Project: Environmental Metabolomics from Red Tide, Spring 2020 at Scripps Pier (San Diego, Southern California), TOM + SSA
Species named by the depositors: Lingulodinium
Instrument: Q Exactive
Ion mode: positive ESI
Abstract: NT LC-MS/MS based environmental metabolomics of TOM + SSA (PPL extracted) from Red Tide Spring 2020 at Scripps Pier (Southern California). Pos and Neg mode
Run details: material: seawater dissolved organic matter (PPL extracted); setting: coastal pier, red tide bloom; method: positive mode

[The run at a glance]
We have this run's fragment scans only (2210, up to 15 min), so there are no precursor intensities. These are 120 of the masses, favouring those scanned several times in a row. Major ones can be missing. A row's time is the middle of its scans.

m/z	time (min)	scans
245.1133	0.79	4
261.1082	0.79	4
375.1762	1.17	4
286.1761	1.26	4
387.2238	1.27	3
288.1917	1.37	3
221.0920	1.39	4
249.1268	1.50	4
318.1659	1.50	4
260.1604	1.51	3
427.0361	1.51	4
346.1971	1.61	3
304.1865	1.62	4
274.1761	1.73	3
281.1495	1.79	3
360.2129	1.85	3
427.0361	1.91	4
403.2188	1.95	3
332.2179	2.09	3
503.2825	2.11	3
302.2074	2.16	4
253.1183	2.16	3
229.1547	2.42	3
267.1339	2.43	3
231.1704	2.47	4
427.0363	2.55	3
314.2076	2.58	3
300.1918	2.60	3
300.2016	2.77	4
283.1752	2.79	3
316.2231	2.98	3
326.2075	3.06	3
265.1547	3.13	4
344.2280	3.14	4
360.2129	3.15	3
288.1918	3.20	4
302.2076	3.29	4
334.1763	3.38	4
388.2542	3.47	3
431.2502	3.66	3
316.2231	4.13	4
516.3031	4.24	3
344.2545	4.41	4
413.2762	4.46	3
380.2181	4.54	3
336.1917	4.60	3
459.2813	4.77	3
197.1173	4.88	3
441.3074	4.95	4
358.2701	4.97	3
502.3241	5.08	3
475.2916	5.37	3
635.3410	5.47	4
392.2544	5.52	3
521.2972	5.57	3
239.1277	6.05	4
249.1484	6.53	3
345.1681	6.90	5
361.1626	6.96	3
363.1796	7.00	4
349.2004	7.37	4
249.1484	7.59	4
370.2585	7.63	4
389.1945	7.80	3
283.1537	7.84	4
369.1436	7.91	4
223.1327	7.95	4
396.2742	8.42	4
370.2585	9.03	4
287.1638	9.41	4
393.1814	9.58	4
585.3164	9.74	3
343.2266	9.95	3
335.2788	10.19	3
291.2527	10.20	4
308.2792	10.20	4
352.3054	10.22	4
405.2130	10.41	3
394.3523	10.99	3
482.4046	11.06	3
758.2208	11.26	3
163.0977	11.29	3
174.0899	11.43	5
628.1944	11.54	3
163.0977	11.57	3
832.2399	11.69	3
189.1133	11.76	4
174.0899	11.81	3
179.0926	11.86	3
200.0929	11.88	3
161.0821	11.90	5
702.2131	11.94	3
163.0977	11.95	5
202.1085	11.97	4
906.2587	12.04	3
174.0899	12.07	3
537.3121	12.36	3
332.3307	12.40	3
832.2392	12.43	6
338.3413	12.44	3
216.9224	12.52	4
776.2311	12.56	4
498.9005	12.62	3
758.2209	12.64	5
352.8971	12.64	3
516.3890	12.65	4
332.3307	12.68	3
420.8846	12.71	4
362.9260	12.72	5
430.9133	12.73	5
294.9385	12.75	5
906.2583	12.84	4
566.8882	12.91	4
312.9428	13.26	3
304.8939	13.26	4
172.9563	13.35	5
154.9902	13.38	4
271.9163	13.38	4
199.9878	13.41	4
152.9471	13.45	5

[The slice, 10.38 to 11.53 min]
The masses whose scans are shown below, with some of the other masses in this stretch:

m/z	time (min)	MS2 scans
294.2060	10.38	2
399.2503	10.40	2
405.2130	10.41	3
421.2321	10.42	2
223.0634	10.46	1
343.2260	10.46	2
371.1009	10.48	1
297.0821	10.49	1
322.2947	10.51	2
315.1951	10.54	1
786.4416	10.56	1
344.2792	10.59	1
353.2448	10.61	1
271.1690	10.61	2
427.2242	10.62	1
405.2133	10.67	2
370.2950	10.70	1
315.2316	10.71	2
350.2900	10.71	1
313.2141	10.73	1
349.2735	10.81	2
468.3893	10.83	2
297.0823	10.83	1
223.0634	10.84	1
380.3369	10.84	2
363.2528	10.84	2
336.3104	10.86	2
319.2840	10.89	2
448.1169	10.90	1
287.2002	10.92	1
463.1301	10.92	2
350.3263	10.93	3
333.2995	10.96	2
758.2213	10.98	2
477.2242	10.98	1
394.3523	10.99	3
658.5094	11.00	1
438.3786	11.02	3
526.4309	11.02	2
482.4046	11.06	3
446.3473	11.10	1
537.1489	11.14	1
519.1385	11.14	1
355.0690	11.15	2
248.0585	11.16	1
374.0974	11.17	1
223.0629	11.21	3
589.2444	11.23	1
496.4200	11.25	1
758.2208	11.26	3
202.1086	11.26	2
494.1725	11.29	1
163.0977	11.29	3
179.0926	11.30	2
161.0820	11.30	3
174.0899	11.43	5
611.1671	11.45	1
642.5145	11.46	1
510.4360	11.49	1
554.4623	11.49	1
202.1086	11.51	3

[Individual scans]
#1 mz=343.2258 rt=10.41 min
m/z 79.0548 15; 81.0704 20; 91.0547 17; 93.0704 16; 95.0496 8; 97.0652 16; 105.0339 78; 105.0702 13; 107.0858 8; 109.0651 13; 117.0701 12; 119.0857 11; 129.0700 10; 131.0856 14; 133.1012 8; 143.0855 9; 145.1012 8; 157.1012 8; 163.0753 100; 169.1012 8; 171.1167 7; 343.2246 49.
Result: The ion is C22H31O3+. Confidence 0.99.
Peaks: 343.2246 precursor; 171.1167 C13H15+; 169.1012 C13H13+; 163.0753 C10H11O2+; 157.1012 C12H13+; 145.1012 C11H13+; 143.0855 C11H11+; 133.1012 C10H13+; 131.0856 C10H11+; 129.0700 C10H9+; 119.0857 C9H11+; 117.0701 C9H9+; 109.0651 C7H9O+; 107.0858 C8H11+; 105.0702 C8H9+; 105.0339 C7H5O+; 97.0652 C6H9O+; 95.0496 C6H7O+; 93.0704 C7H9+; 91.0547 C7H7+; 81.0704 C6H9+; 79.0548 C6H7+

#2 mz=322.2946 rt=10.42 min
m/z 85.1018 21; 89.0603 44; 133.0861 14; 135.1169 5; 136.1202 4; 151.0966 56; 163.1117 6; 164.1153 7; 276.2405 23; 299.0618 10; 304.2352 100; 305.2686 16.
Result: Ion C17H40NO4+, likely [M+NH4]+ of C17H36O4; structure open. Confidence 0.90. Class: Organooxygen compounds.
Peaks: 305.2686 C17H37O4+; 151.0966 C6H15O4+; 135.1169 C10H15+; 85.1018 C6H13+
Chance of each structure for C17H36O4 [M+NH4]+: 2-[2-(2-undecoxyethoxy)ethoxy]ethanol, CCCCCCCCCCCOCCOCCOCCO: 47%; other: 53%

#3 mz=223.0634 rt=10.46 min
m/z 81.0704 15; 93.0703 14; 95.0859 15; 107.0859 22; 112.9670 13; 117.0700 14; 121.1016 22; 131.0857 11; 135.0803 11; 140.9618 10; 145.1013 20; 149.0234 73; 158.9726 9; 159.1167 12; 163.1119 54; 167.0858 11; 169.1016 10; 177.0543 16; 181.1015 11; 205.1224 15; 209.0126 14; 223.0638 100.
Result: Fragments with one fitting formula: 131.0857 C10H11+, 117.0700 C9H9+, 107.0859 C8H11+, 95.0859 C7H11+, 93.0703 C7H9+, 81.0704 C6H9+.

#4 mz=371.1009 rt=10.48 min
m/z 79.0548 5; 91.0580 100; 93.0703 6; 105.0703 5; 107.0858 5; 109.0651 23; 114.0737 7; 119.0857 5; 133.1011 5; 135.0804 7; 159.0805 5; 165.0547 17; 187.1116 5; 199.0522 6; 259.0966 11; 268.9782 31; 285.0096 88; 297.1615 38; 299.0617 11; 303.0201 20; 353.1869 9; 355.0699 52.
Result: Fragments with one fitting formula: 109.0651 C7H9O+, 107.0858 C8H11+, 93.0703 C7H9+.

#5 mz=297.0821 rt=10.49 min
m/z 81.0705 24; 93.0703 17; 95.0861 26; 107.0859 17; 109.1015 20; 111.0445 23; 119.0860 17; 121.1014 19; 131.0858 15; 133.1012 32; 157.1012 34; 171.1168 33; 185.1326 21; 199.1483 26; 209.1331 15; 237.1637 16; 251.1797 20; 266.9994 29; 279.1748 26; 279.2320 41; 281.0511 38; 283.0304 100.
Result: Fragments with one fitting formula: 95.0861 C7H11+, 93.0703 C7H9+, 81.0705 C6H9+.

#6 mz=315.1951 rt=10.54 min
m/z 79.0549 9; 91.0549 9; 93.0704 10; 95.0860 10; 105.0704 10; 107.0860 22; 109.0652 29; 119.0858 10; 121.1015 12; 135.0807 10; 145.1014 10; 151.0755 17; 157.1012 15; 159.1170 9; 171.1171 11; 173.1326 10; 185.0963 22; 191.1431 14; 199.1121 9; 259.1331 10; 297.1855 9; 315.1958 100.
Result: The ion is C20H27O3+. Confidence 1.00.
Peaks: 315.1958 precursor; 297.1855 C20H25O2+; 259.1331 C16H19O3+; 199.1121 C14H15O+; 191.1431 C13H19O+; 185.0963 C13H13O+; 173.1326 C13H17+; 171.1171 C13H15+; 159.1170 C12H15+; 157.1012 C12H13+; 151.0755 C9H11O2+; 145.1014 C11H13+; 135.0807 C9H11O+; 121.1015 C9H13+; 119.0858 C9H11+; 109.0652 C7H9O+; 107.0860 C8H11+; 105.0704 C8H9+; 95.0860 C7H11+; 93.0704 C7H9+; 91.0549 C7H7+; 79.0549 C6H7+
Chance of each structure for C20H26O3 [M+H]+: 4-Oxoretinoic acid, CC(C=CC1=C(C)C(=O)CCC1(C)C)=CC=CC(C)=CC(=O)O: 25%; other: 75%

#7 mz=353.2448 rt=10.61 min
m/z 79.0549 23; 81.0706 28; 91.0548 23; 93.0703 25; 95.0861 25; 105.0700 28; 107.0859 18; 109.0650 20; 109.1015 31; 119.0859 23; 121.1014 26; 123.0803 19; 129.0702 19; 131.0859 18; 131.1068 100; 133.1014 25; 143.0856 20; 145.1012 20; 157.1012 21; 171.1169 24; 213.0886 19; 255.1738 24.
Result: Fragments with one fitting formula: 171.1169 C13H15+, 157.1012 C12H13+, 145.1012 C11H13+, 143.0856 C11H11+, 133.1014 C10H13+, 131.1068 C7H15O2+, 131.0859 C10H11+, 129.0702 C10H9+, 121.1014 C9H13+, 119.0859 C9H11+, 109.1015 C8H13+, 109.0650 C7H9O+, 107.0859 C8H11+, 105.0700 C8H9+, 95.0861 C7H11+, 93.0703 C7H9+, 91.0548 C7H7+, 81.0706 C6H9+, 79.0549 C6H7+. Ranked ion formulas (unconfirmed): C19H33N2O4+, score 0.15; C17H38O5P+, score 0.13.

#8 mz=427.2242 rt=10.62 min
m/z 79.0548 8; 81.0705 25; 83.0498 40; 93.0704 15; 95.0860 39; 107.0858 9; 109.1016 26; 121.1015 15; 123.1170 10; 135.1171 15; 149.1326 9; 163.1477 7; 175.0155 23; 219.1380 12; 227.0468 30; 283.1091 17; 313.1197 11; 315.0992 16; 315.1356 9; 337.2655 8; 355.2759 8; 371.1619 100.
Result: Losses from the precursor: C4H8 to 371.1619. Ranked ion formulas (unconfirmed): C22H36O6P+, score 0.69. If right, neutral C22H35O6P, [M+H]+. Assuming C22H36O6P+: fragment formulas: 371.1619 C18H28O6P+, 315.1356 C15H24O5P+, 315.0992 C14H20O6P+, 313.1197 C15H22O5P+, 283.1091 C14H20O4P+, 227.0468 C10H12O4P+, 219.1380 C14H19O2+, 175.0155 C6H8O4P+, 163.1477 C12H19+, 149.1326 C11H17+, 135.1171 C10H15+, 123.1170 C9H15+, 121.1015 C9H13+, 109.1016 C8H13+, 107.0858 C8H11+, 95.0860 C7H11+, 93.0704 C7H9+, 83.0498 C5H7O+, 81.0705 C6H9+, 79.0548 C6H7+.

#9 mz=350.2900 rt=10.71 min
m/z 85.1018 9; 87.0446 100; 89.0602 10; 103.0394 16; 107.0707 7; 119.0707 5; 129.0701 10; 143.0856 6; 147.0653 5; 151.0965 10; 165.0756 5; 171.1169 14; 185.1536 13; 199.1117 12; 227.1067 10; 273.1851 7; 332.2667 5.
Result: Ion formula probably C18H40NO5+. Confidence 0.60.
Peaks: 185.1536 C11H21O2+; 171.1169 C13H15+; 165.0756 C6H13O5+; 151.0965 C6H15O4+; 147.0653 C6H11O4+; 143.0856 C11H11+; 129.0701 C10H9+; 119.0707 C5H11O3+; 107.0707 C4H11O3+; 103.0394 C4H7O3+; 87.0446 C4H7O2+; 85.1018 C6H13+

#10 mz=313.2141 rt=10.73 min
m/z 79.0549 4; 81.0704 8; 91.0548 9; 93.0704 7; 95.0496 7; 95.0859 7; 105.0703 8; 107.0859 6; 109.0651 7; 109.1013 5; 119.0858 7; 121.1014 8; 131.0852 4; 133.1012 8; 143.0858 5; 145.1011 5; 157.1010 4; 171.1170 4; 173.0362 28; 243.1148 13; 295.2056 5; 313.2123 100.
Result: Fragments with one fitting formula: 157.1010 C12H13+, 145.1011 C11H13+, 133.1012 C10H13+, 131.0852 C10H11+, 121.1014 C9H13+, 119.0858 C9H11+, 109.1013 C8H13+, 109.0651 C7H9O+, 107.0859 C8H11+, 105.0703 C8H9+, 95.0859 C7H11+, 95.0496 C6H7O+, 93.0704 C7H9+, 91.0548 C7H7+, 81.0704 C6H9+, 79.0549 C6H7+.

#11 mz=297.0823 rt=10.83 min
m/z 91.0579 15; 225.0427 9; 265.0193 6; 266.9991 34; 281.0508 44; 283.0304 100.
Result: Probably not a sample metabolite as such: iron adduct ion, FeC10H25O4S+. Confidence 0.68.

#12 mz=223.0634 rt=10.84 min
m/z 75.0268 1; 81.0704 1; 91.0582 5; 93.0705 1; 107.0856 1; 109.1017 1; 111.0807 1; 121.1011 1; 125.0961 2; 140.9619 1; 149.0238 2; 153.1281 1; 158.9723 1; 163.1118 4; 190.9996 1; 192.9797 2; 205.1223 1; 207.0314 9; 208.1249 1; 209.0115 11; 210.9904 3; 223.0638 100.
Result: Fragments with one fitting formula: 125.0961 C8H13O+, 111.0807 C7H11O+, 107.0856 C8H11+, 93.0705 C7H9+, 81.0704 C6H9+.

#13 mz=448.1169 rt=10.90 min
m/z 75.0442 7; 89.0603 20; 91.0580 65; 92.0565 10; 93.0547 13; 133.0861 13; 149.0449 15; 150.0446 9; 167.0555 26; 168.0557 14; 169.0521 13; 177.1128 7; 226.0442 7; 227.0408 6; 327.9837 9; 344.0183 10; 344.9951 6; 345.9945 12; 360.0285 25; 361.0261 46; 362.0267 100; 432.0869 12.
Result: Reads as metal adduct ion. Confidence 0.54.

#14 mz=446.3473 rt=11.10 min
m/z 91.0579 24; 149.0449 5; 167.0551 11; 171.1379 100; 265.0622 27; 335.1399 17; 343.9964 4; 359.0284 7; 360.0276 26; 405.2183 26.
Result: Ion formula probably C24H48NO6+. Some main peaks are unassigned, so the spectrum may be mixed.

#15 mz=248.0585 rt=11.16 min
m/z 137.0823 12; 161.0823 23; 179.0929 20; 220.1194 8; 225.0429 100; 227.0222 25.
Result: Fragments with one fitting formula: 161.0823 C8H9N4+.

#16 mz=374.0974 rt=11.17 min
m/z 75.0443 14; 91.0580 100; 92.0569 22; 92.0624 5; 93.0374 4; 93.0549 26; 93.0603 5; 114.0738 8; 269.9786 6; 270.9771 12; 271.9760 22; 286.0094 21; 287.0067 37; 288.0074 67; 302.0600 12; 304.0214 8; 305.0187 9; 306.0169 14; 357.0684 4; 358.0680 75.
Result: Fragments with one fitting formula: 93.0549 C3H9O3+, 75.0443 C3H7O2+. Ranked ion formulas (unconfirmed): C18H20N3O2S2+, score 0.12.

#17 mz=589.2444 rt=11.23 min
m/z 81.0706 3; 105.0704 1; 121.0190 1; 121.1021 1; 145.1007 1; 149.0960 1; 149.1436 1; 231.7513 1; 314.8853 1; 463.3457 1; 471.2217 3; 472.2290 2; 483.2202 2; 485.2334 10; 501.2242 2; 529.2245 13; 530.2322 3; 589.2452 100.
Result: Ion formula probably C35H33N4O5+. Confidence 0.54.
Peaks: 589.2452 precursor; 529.2245 C33H29N4O3+; 472.2290 C33H30NO2+; 471.2217 C33H29NO2+•; 149.0960 C10H13O+; 145.1007 C11H13+; 121.1021 C9H13+; 105.0704 C8H9+; 81.0706 C6H9+
Chance of each structure for C35H32N4O5 [M+H]+: C=CC1=C(C)c2cc3[nH]c(c(C=CC(=O)O)c3C)c3c4nc(cc5[nH]c(cc1n2)c(C)c5CC)C(C)=C4C(=O)C3C(=O)OC: 26%; other: 74%

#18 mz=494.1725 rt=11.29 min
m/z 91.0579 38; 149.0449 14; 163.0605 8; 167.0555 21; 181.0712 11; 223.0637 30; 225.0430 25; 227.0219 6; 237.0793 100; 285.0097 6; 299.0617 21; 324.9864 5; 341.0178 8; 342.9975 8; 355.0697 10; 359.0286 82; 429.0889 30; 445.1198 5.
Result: Reads as siloxane background ion. Confidence 0.95.

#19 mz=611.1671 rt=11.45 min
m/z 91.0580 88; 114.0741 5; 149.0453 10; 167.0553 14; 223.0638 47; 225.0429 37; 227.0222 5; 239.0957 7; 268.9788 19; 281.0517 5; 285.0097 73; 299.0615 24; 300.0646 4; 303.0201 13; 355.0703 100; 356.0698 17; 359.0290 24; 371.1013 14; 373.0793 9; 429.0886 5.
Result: Reads as siloxane background ion. Confidence 0.95.

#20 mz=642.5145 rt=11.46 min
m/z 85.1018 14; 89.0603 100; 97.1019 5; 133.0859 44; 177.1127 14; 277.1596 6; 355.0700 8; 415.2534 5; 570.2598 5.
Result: Ion C33H72NO10+, likely [M+NH4]+ of C33H68O10; structure open. Confidence 0.85.
Peaks: 415.2534 C18H39O10+; 177.1127 C8H17O4+; 133.0859 C6H13O3+; 97.1019 C7H13+; 89.0603 C4H9O2+; 85.1018 C6H13+
Chance of each structure for C33H68O10 [M+NH4]+: CCCCCCCCCCCCCCCOCCOCCOCCOCCOCCOCCOCCOCCOCCO: 46%; CCCCCCCCCCCCCC(C)OCCOCCOCCOCCOCCOCCOCCOCCOCCO (in silico): 3%; other: 51%

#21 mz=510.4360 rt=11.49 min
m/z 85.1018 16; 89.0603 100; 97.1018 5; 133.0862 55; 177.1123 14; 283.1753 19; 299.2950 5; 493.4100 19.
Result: Tentatively CCCCCCCCCCCCCCCOCCOCCOCCOCCOCCOCCO or a related isomer (C27H56O7, [M+NH4]+). Confidence 0.50. Class: Organooxygen compounds.
Peaks: 493.4100 C27H57O7+; 283.1753 C12H27O7+; 97.1018 C7H13+; 85.1018 C6H13+

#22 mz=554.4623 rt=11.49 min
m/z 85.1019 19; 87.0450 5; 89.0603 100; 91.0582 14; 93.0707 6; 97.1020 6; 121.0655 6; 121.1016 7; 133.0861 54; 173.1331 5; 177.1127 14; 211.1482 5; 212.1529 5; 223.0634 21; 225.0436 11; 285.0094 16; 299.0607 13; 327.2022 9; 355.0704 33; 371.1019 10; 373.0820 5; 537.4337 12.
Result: Tentatively CCCCCCCCCCCCCCCOCCOCCOCCOCCOCCOCCOCCO or a related isomer (C29H60O8, [M+NH4]+). Confidence 0.50. Class: Organooxygen compounds.
Peaks: 327.2022 C14H31O8+; 211.1482 C16H19+; 173.1331 C13H17+; 121.1016 C9H13+; 121.0655 C8H9O+; 97.1020 C7H13+; 93.0707 C7H9+; 87.0450 C4H7O2+; 85.1019 C6H13+
Chance of each structure for C29H60O8 [M+NH4]+: CCCCCCCCCCCCCCCOCCOCCOCCOCCOCCOCCOCCO: 42%; other: 58%

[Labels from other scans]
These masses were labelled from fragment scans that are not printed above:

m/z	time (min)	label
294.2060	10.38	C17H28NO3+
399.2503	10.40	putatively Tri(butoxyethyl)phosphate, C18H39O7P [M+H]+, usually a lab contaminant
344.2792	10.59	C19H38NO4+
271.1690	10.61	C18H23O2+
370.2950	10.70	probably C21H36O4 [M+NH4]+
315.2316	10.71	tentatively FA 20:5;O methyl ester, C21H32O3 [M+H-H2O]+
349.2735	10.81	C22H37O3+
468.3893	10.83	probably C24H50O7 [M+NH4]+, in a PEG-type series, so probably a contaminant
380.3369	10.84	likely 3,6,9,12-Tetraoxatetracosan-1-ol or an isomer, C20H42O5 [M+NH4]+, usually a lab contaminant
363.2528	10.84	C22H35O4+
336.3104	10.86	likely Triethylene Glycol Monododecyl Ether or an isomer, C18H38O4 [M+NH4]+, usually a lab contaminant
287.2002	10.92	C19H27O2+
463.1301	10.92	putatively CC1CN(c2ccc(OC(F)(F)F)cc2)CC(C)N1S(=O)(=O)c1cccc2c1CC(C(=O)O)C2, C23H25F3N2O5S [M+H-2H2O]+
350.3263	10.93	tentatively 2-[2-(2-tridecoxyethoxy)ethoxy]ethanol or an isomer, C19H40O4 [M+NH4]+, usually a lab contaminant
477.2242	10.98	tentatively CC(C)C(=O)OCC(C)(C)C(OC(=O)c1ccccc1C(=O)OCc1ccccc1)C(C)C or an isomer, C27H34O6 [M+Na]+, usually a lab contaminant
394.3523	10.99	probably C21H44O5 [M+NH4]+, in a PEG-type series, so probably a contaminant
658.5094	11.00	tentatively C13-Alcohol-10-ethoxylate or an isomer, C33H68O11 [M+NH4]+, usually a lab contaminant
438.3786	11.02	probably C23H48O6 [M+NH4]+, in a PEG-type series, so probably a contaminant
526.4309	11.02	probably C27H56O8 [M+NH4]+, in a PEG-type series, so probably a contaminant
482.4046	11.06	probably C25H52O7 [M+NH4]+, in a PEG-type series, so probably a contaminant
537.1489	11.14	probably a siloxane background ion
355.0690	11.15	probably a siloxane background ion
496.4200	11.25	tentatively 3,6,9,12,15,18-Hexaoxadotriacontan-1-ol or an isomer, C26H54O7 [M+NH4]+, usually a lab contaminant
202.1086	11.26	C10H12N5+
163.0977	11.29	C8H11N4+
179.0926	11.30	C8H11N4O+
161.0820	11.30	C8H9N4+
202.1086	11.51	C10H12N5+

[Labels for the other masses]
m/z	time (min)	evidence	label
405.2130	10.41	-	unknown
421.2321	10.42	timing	probably [M+Na]+ of the molecule that gives 399.2503 (putatively Tri(butoxyethyl)phosphate), usually a lab contaminant
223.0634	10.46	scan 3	unknown
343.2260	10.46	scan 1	C22H31O3+
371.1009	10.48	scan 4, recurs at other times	unknown (perhaps background, or a peak's tail)
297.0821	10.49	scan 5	unknown
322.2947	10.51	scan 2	probably C17H36O4 [M+NH4]+
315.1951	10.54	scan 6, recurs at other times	C20H27O3+ (perhaps background, or a peak's tail)
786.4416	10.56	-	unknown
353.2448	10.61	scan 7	unknown
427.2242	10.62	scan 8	unknown
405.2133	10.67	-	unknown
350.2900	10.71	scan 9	tentatively C18H40NO5+
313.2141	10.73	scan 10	unknown
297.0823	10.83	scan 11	probably an iron adduct ion
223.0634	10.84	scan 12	unknown
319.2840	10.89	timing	probably [M+H]+ of the molecule that gives 336.3104 (likely Triethylene Glycol Monododecyl Ether or an isomer), usually a lab contaminant
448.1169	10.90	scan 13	probably a metal adduct ion
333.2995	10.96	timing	probably [M+H]+ of the molecule that gives 350.3263 (tentatively 2-[2-(2-tridecoxyethoxy)ethoxy]ethanol or an isomer), usually a lab contaminant
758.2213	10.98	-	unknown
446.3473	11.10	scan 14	tentatively C24H48NO6+ (the spectrum may be mixed)
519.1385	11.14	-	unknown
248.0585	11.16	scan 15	unknown
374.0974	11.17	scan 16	unknown
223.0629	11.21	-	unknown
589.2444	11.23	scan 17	tentatively C35H33N4O5+
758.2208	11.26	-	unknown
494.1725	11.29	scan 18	probably a siloxane background ion
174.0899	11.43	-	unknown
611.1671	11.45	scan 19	probably a siloxane background ion
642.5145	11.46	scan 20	probably C33H68O10 [M+NH4]+
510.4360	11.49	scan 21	tentatively CCCCCCCCCCCCCCCOCCOCCOCCOCCOCCOCCO or an isomer, C27H56O7 [M+NH4]+, usually a lab contaminant
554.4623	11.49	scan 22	tentatively CCCCCCCCCCCCCCCOCCOCCOCCOCCOCCOCCOCCO or an isomer, C29H60O8 [M+NH4]+, usually a lab contaminant

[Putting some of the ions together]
- At 10.40 min, 2 masses probably come from one molecule, putatively Tri(butoxyethyl)phosphate (C18H39O7P), usually a lab contaminant: 399.2503 [M+H]+ and 421.2321 [M+Na]+.
- At 10.86 min, 2 masses probably come from one molecule, likely Triethylene Glycol Monododecyl Ether or an isomer (C18H38O4), usually a lab contaminant: 336.3104 [M+NH4]+ and 319.2840 [M+H]+.
- At 10.93 min, 2 masses probably come from one molecule, tentatively 2-[2-(2-tridecoxyethoxy)ethoxy]ethanol or an isomer (C19H40O4), usually a lab contaminant: 350.3263 [M+NH4]+ and 333.2995 [M+H]+.